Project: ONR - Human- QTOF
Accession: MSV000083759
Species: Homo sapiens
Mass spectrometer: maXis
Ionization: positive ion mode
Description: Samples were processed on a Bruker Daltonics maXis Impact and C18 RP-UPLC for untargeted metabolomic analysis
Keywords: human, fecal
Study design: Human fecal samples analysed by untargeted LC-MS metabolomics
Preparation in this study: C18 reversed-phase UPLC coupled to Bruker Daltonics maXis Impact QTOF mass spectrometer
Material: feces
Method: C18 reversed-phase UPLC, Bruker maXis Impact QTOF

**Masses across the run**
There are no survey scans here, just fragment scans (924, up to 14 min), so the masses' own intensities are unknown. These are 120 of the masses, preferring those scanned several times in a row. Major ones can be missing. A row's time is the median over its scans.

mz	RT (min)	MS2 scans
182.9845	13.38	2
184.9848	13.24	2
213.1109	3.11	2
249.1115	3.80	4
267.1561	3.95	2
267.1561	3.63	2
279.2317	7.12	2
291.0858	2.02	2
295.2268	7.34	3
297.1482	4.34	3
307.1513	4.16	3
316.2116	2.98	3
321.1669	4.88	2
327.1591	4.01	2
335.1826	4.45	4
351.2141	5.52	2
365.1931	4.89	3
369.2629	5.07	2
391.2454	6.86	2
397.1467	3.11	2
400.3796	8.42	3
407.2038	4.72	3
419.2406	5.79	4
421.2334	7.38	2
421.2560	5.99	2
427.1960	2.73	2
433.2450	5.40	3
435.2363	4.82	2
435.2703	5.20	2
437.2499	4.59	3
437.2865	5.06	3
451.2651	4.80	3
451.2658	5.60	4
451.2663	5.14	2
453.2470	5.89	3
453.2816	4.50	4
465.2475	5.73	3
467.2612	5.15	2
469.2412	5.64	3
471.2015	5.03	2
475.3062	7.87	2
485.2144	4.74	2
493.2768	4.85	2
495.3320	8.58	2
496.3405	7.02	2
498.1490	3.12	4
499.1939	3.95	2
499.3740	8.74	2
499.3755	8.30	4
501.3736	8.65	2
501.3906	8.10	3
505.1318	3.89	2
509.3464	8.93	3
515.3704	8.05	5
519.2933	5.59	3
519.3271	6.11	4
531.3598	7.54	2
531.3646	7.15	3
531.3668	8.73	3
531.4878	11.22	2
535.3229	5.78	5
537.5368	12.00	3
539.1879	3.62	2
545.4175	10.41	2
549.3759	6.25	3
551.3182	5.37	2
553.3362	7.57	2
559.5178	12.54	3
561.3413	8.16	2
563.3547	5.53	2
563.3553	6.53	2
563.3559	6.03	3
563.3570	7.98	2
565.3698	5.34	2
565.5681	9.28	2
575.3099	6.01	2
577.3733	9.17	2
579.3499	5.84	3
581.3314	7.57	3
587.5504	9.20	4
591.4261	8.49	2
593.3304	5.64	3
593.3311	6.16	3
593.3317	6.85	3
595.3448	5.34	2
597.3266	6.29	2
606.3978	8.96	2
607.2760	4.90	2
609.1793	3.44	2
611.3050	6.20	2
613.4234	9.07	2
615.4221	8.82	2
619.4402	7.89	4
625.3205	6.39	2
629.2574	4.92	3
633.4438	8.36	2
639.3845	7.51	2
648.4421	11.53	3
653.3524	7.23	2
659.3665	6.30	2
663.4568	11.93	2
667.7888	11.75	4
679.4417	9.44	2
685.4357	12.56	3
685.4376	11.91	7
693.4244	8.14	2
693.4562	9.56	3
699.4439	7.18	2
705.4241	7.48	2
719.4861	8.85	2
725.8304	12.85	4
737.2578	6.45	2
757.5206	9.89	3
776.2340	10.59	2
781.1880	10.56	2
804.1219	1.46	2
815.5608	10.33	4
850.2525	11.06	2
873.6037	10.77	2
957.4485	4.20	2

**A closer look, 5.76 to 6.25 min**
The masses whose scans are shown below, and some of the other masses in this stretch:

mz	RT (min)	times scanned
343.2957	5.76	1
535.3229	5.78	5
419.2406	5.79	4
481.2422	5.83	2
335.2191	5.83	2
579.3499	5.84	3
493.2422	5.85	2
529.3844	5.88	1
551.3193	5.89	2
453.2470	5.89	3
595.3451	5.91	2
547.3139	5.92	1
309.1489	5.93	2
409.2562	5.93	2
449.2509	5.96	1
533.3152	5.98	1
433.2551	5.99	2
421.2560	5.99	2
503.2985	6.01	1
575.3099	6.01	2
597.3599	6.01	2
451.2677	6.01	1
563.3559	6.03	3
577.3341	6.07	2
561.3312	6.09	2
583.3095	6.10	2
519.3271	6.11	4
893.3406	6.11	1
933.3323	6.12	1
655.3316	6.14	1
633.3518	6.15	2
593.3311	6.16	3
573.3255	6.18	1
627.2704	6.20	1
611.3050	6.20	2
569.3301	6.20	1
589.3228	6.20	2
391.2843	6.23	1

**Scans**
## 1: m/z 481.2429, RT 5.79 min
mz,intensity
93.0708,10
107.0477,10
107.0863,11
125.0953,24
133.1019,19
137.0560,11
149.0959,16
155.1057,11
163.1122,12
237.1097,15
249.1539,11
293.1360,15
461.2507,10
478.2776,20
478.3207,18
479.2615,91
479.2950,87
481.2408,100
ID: Small ions: 133.1019 C10H13+, 107.0863 C8H11+, 93.0708 C7H9+.

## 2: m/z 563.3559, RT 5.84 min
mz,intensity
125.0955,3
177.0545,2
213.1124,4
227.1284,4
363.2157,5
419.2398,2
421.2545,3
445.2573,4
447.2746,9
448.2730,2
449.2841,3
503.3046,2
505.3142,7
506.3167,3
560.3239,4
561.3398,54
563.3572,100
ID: Ranked ion formulas (unconfirmed): C27H51N2O10+, score 0.10.

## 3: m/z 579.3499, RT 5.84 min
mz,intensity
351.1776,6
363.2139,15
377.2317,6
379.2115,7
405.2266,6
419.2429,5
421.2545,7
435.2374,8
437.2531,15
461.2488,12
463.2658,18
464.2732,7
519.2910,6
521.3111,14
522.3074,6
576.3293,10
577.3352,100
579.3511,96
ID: Ranked ion formulas (unconfirmed): C30H52NaO9+, score 0.09.

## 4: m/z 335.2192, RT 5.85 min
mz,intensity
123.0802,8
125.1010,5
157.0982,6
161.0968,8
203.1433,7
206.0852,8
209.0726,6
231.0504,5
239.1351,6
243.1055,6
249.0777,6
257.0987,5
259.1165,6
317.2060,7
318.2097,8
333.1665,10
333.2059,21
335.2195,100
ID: Ion formula probably C20H31O4+. This scan alone may not settle the call.

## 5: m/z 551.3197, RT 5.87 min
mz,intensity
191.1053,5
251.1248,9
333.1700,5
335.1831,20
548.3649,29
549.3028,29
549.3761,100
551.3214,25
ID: Ion formula probably C28H48NaO9+. Much of the strong signal is not assigned to this ion.

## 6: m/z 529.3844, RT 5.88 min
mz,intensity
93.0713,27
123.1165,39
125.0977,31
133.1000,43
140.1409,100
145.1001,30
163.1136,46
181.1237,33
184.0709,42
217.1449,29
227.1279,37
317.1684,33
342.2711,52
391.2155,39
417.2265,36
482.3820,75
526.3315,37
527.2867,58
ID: Small ions: 123.1165 C9H15+.

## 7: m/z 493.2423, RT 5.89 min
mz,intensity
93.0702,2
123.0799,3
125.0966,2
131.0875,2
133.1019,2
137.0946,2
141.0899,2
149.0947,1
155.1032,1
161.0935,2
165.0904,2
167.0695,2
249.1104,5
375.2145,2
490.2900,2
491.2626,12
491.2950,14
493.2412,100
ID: Ion formula probably C24H38NaO9+. This scan alone may not settle the call.

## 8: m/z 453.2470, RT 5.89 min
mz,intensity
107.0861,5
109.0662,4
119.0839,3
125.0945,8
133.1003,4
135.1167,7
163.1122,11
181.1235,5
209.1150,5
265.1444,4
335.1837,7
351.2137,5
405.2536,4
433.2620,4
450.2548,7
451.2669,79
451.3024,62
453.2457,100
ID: Small ions: 135.1167 C10H15+, 107.0861 C8H11+.

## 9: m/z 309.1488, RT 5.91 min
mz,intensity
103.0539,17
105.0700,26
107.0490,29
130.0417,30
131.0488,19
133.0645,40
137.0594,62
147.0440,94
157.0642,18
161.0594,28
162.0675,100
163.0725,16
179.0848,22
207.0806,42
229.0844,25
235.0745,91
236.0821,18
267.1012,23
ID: Ion formula probably C20H21O3+. Confidence 0.81.
Peaks:
  267.1012 C17H15O3+ (loss of C3H6)
  236.0821 C16H12O2+•
  235.0745 C16H11O2+ (loss of C4H10O)
  229.0844 C14H13O3+ (loss of C6H8)
  207.0806 C15H11O+
  179.0848 C14H11+
  162.0675 C10H10O2+•
  161.0594 C10H9O2+
  157.0642 C11H9O+
  147.0440 C9H7O2+
  137.0594 C8H9O2+
  133.0645 C9H9O+
  131.0488 C9H7O+
  130.0417 C9H6O+•
  107.0490 C7H7O+
  105.0700 C8H9+
  103.0539 C8H7+

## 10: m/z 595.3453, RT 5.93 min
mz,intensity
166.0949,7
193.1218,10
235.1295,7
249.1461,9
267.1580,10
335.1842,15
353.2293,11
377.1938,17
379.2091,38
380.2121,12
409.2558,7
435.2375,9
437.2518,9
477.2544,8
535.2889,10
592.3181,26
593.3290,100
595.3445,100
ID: Ion formula probably C30H52NaO10+.

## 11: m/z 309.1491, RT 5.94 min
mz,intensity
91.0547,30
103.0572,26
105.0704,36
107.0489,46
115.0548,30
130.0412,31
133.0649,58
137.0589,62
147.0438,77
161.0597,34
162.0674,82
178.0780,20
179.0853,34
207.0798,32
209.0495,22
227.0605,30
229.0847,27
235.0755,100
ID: Ion formula probably C20H21O3+. Confidence 0.81.
Peaks:
  235.0755 C16H11O2+ (loss of C4H10O)
  229.0847 C14H13O3+ (loss of C6H8)
  207.0798 C15H11O+
  179.0853 C14H11+
  178.0780 C14H10+•
  162.0674 C10H10O2+•
  161.0597 C10H9O2+
  147.0438 C9H7O2+
  137.0589 C8H9O2+
  133.0649 C9H9O+
  130.0412 C9H6O+•
  115.0548 C9H7+
  107.0489 C7H7O+
  105.0704 C8H9+
  91.0547 C7H7+

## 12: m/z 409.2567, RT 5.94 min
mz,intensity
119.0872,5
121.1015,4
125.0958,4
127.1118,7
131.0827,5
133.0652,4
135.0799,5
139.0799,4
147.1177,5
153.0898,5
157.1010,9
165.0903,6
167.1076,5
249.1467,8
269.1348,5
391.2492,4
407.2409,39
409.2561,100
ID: Ion formula probably C21H38NaO6+. This scan alone may not settle the call. Confidence 0.72.
Peaks:
  409.2561 C21H38NaO6+ precursor
  269.1348 C12H22NaO5+
  249.1467 C13H22NaO3+
  167.1076 C10H15O2+
  165.0903 C10H13O2+
  157.1010 C12H13+
  147.1177 C11H15+
  135.0799 C9H11O+
  133.0652 C9H9O+
  127.1118 C8H15O+
  125.0958 C8H13O+
  121.1015 C9H13+

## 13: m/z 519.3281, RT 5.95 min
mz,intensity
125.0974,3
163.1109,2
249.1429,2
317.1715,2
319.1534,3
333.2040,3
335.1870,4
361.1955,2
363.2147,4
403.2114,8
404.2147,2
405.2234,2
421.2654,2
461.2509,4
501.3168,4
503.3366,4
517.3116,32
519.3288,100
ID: Precursor loses H2O to 501.3168. Small ions: 125.0974 C8H13O+.

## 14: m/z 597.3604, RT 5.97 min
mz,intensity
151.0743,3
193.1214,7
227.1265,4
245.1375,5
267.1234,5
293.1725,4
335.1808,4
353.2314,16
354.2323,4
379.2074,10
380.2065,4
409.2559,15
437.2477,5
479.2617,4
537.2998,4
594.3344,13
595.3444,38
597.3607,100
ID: Ion formula probably C33H49N4O6+. This scan alone may not settle the call. Confidence 0.75.
Peaks:
  597.3607 C33H49N4O6+ precursor
  537.2998 C31H41N2O6+ (loss of C2H8N2)
  479.2617 C27H35N4O4+
  437.2477 C31H33O2+
  380.2065 C20H30NO6+
  379.2074 C19H29N3O5+•
  293.1725 C12H25N2O6+
  245.1375 C12H21O5+
  193.1214 C12H17O2+

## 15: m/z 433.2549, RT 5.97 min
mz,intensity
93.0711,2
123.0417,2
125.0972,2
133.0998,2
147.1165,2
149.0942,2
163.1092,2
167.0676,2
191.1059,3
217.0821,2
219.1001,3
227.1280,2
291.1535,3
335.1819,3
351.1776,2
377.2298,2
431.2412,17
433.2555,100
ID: Ranked ion formulas (unconfirmed): C23H38NaO6+, score 0.11. Small ions: 147.1165 C11H15+, 125.0972 C8H13O+, 93.0711 C7H9+.

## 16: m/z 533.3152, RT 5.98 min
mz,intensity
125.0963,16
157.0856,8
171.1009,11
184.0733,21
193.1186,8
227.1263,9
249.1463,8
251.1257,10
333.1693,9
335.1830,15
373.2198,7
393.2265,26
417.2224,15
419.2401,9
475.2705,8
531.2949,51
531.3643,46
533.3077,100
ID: Unknown.

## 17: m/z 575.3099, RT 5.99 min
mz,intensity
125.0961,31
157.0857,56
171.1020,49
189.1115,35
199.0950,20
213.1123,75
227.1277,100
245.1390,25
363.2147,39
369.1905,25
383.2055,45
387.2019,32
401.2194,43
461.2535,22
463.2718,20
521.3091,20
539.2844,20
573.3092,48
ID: Ion formula probably C28H47O12+.
Peaks:
  539.2844 C28H43O10+ (loss of 2 H2O)
  463.2718 C26H39O7+
  461.2535 C26H37O7+
  401.2194 C20H33O8+
  387.2019 C19H31O8+
  383.2055 C20H31O7+
  369.1905 C19H29O7+
  363.2147 C21H31O5+
  245.1390 C12H21O5+
  227.1277 C12H19O4+
  213.1123 C11H17O4+
  199.0950 C10H15O4+
  189.1115 C9H17O4+
  171.1020 C9H15O3+
  157.0857 C8H13O3+
  125.0961 C8H13O+

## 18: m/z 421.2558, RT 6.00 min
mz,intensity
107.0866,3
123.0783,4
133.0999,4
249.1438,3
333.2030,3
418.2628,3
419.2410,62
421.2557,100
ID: Ion formula probably C22H38NaO6+.

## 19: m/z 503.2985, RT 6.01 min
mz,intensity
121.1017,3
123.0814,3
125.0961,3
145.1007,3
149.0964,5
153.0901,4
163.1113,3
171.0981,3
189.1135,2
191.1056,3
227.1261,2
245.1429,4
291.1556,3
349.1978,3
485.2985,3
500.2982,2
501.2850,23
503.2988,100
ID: Small ions: 123.0814 C8H11O+, 121.1017 C9H13+.

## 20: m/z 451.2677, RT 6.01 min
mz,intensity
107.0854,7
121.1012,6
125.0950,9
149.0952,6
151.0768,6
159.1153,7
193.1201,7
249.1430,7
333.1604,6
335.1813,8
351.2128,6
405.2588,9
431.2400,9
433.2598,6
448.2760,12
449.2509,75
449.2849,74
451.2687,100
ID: Ion formula probably C23H40NaO7+. The call may need more than this one scan.

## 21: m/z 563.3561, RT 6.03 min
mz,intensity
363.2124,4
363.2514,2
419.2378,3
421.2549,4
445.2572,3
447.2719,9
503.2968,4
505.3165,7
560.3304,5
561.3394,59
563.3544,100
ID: Ranked ion formulas (unconfirmed): C30H52NaO8+, score 0.13.

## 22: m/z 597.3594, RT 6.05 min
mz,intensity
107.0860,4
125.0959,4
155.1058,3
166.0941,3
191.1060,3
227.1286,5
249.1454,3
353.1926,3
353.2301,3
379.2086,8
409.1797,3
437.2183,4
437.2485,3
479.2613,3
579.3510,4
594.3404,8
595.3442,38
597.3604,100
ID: Small ions: 107.0860 C8H11+.

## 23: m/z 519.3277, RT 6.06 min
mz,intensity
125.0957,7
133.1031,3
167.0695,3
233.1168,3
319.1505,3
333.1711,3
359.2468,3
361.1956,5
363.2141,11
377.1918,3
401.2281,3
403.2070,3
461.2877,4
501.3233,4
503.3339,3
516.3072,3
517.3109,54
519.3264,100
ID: Ion formula probably C28H48NaO7+.

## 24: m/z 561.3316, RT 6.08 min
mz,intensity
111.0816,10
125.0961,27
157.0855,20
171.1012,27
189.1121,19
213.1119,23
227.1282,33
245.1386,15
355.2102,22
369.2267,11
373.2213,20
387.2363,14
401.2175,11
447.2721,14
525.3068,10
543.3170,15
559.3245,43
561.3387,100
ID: Small ions: 111.0816 C7H11O+.

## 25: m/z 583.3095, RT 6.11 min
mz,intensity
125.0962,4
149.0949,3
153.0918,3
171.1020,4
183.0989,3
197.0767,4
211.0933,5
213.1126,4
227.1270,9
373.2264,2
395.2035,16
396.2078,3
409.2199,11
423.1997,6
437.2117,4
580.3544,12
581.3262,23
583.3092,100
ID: Ion formula C28H48NaO11+; adduct and structure open. This scan alone may not settle the call. Confidence 0.90.
Peaks:
  583.3092 C28H48NaO11+ precursor
  437.2117 C21H34NaO8+
  423.1997 C20H32NaO8+
  213.1126 C11H17O4+
  211.0933 C9H16NaO4+
  183.0989 C8H16NaO3+
  171.1020 C9H15O3+
  153.0918 C9H13O2+
  125.0962 C8H13O+

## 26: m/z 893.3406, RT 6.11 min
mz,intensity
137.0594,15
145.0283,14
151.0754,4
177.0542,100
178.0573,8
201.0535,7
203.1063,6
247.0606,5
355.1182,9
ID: Ion formula C50H53O15+; adduct and structure open. Confidence 0.94.
Peaks:
  355.1182 C20H19O6+
  247.0606 C13H11O5+
  203.1063 C13H15O2+
  201.0535 C12H9O3+
  177.0542 C10H9O3+
  151.0754 C9H11O2+
  145.0283 C9H5O2+
  137.0594 C8H9O2+

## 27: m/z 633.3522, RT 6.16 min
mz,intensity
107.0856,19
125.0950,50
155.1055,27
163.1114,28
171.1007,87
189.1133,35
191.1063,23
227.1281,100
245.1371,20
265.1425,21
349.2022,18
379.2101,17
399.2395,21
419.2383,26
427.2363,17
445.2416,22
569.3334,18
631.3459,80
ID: C31H53O13+; most likely C31H52O13 as [M+H]+. No structure assigned. Confidence 0.71.
Peaks:
  569.3334 C30H49O10+ (loss of CH2O2 + H2O)
  445.2416 C22H37O9+
  427.2363 C22H35O8+
  399.2395 C21H35O7+
  379.2101 C21H31O6+
  349.2022 C20H29O5+
  265.1425 C15H21O4+
  245.1371 C12H21O5+
  227.1281 C12H19O4+
  191.1063 C12H15O2+
  189.1133 C9H17O4+
  171.1007 C9H15O3+
  163.1114 C11H15O+
  155.1055 C9H15O2+
  125.0950 C8H13O+
  107.0856 C8H11+

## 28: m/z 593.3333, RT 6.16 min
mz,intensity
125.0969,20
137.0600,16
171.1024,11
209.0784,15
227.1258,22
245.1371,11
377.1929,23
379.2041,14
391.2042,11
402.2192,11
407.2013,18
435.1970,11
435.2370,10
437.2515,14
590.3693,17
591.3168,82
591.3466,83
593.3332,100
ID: Ion formula probably C33H45N4O6+. This scan alone may not settle the call. Confidence 0.73.
Chance of each structure for C33H44N4O6 [M+H]+:
  0.30 Urobilinogen, CCC1=C(C)C(Cc2[nH]c(Cc3[nH]c(CC4NC(=O)C(C)=C4CC)c(C)c3CCC(=O)O)c(CCC(=O)O)c2C)NC1=O
  0.70 something else
Peaks:
  593.3332 C33H45N4O6+ precursor
  435.1970 C30H27O3+
  391.2042 C24H27N2O3+
  379.2041 C23H27N2O3+
  377.1929 C19H27N3O5+•
  227.1258 C10H17N3O3+•
  209.0784 C6H13N2O6+
  171.1024 C9H15O3+
  137.0600 C8H9O2+
  125.0969 C8H13O+

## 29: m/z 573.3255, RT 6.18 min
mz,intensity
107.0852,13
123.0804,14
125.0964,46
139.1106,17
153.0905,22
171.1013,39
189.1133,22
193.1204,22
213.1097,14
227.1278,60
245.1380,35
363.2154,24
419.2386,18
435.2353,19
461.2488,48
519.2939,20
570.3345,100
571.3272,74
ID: Precursor loses 3 H2O to 519.2939. Small ions: 107.0852 C8H11+.

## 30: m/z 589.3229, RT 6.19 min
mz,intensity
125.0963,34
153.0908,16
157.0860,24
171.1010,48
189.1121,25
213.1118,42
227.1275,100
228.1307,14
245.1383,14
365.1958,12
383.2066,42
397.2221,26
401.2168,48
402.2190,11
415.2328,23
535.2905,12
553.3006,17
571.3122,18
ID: Ion formula probably C29H49O12+.
Peaks:
  571.3122 C29H47O11+ (loss of H2O)
  553.3006 C29H45O10+ (loss of 2 H2O)
  535.2905 C29H43O9+ (loss of 3 H2O)
  415.2328 C21H35O8+
  401.2168 C20H33O8+
  397.2221 C21H33O7+
  383.2066 C20H31O7+
  365.1958 C20H29O6+
  245.1383 C12H21O5+
  227.1275 C12H19O4+
  213.1118 C11H17O4+
  189.1121 C9H17O4+
  171.1010 C9H15O3+
  157.0860 C8H13O3+
  153.0908 C9H13O2+
  125.0963 C8H13O+

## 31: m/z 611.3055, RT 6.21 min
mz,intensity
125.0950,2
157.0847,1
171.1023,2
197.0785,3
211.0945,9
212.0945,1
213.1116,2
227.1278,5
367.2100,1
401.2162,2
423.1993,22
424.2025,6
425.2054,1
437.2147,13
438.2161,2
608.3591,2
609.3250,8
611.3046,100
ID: Ion formula probably C29H48NaO12+.
Peaks:
  611.3046 C29H48NaO12+ precursor
  227.1278 C12H19O4+
  213.1116 C11H17O4+
  211.0945 C9H16NaO4+
  197.0785 C8H14NaO4+
  171.1023 C9H15O3+

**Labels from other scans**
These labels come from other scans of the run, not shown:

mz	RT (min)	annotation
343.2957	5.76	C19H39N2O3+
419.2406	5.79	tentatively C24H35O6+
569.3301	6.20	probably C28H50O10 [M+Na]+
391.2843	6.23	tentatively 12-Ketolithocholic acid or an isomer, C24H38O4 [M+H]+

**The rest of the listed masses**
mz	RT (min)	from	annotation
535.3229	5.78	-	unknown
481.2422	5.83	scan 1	unknown
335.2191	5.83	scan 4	tentatively C20H31O4+
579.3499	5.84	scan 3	unknown
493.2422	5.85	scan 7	tentatively C24H38NaO9+
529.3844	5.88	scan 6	unknown
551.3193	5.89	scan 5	tentatively C28H48NaO9+ (the spectrum may be mixed)
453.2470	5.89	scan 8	unknown
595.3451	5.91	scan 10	tentatively C30H52NaO10+
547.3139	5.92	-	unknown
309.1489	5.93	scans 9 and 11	tentatively C20H21O3+
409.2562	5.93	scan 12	tentatively C21H38NaO6+
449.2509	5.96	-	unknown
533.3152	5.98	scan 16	unknown
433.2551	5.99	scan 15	unknown
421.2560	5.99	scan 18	tentatively C22H38NaO6+
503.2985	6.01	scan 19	unknown
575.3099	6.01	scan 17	tentatively C28H47O12+
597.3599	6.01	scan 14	tentatively C33H49N4O6+
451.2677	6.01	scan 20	tentatively C23H40NaO7+
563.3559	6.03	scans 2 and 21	unknown
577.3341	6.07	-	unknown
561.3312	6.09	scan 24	unknown
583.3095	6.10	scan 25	probably C28H48NaO11+
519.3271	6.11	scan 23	tentatively C28H48NaO7+
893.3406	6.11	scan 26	C50H53O15+
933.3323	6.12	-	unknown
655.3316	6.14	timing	probably [M+Na]+ of the molecule that gives 633.3518 (C31H52O13)
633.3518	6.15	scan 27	probably C31H52O13 [M+H]+
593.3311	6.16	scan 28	tentatively C33H45N4O6+
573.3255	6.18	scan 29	unknown
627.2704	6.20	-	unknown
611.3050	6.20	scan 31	tentatively C29H48NaO12+
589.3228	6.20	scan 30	tentatively C29H49O12+

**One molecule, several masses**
- At 6.15 min, 2 masses probably come from one molecule, C31H52O13: 633.3518 [M+H]+ and 655.3316 [M+Na]+.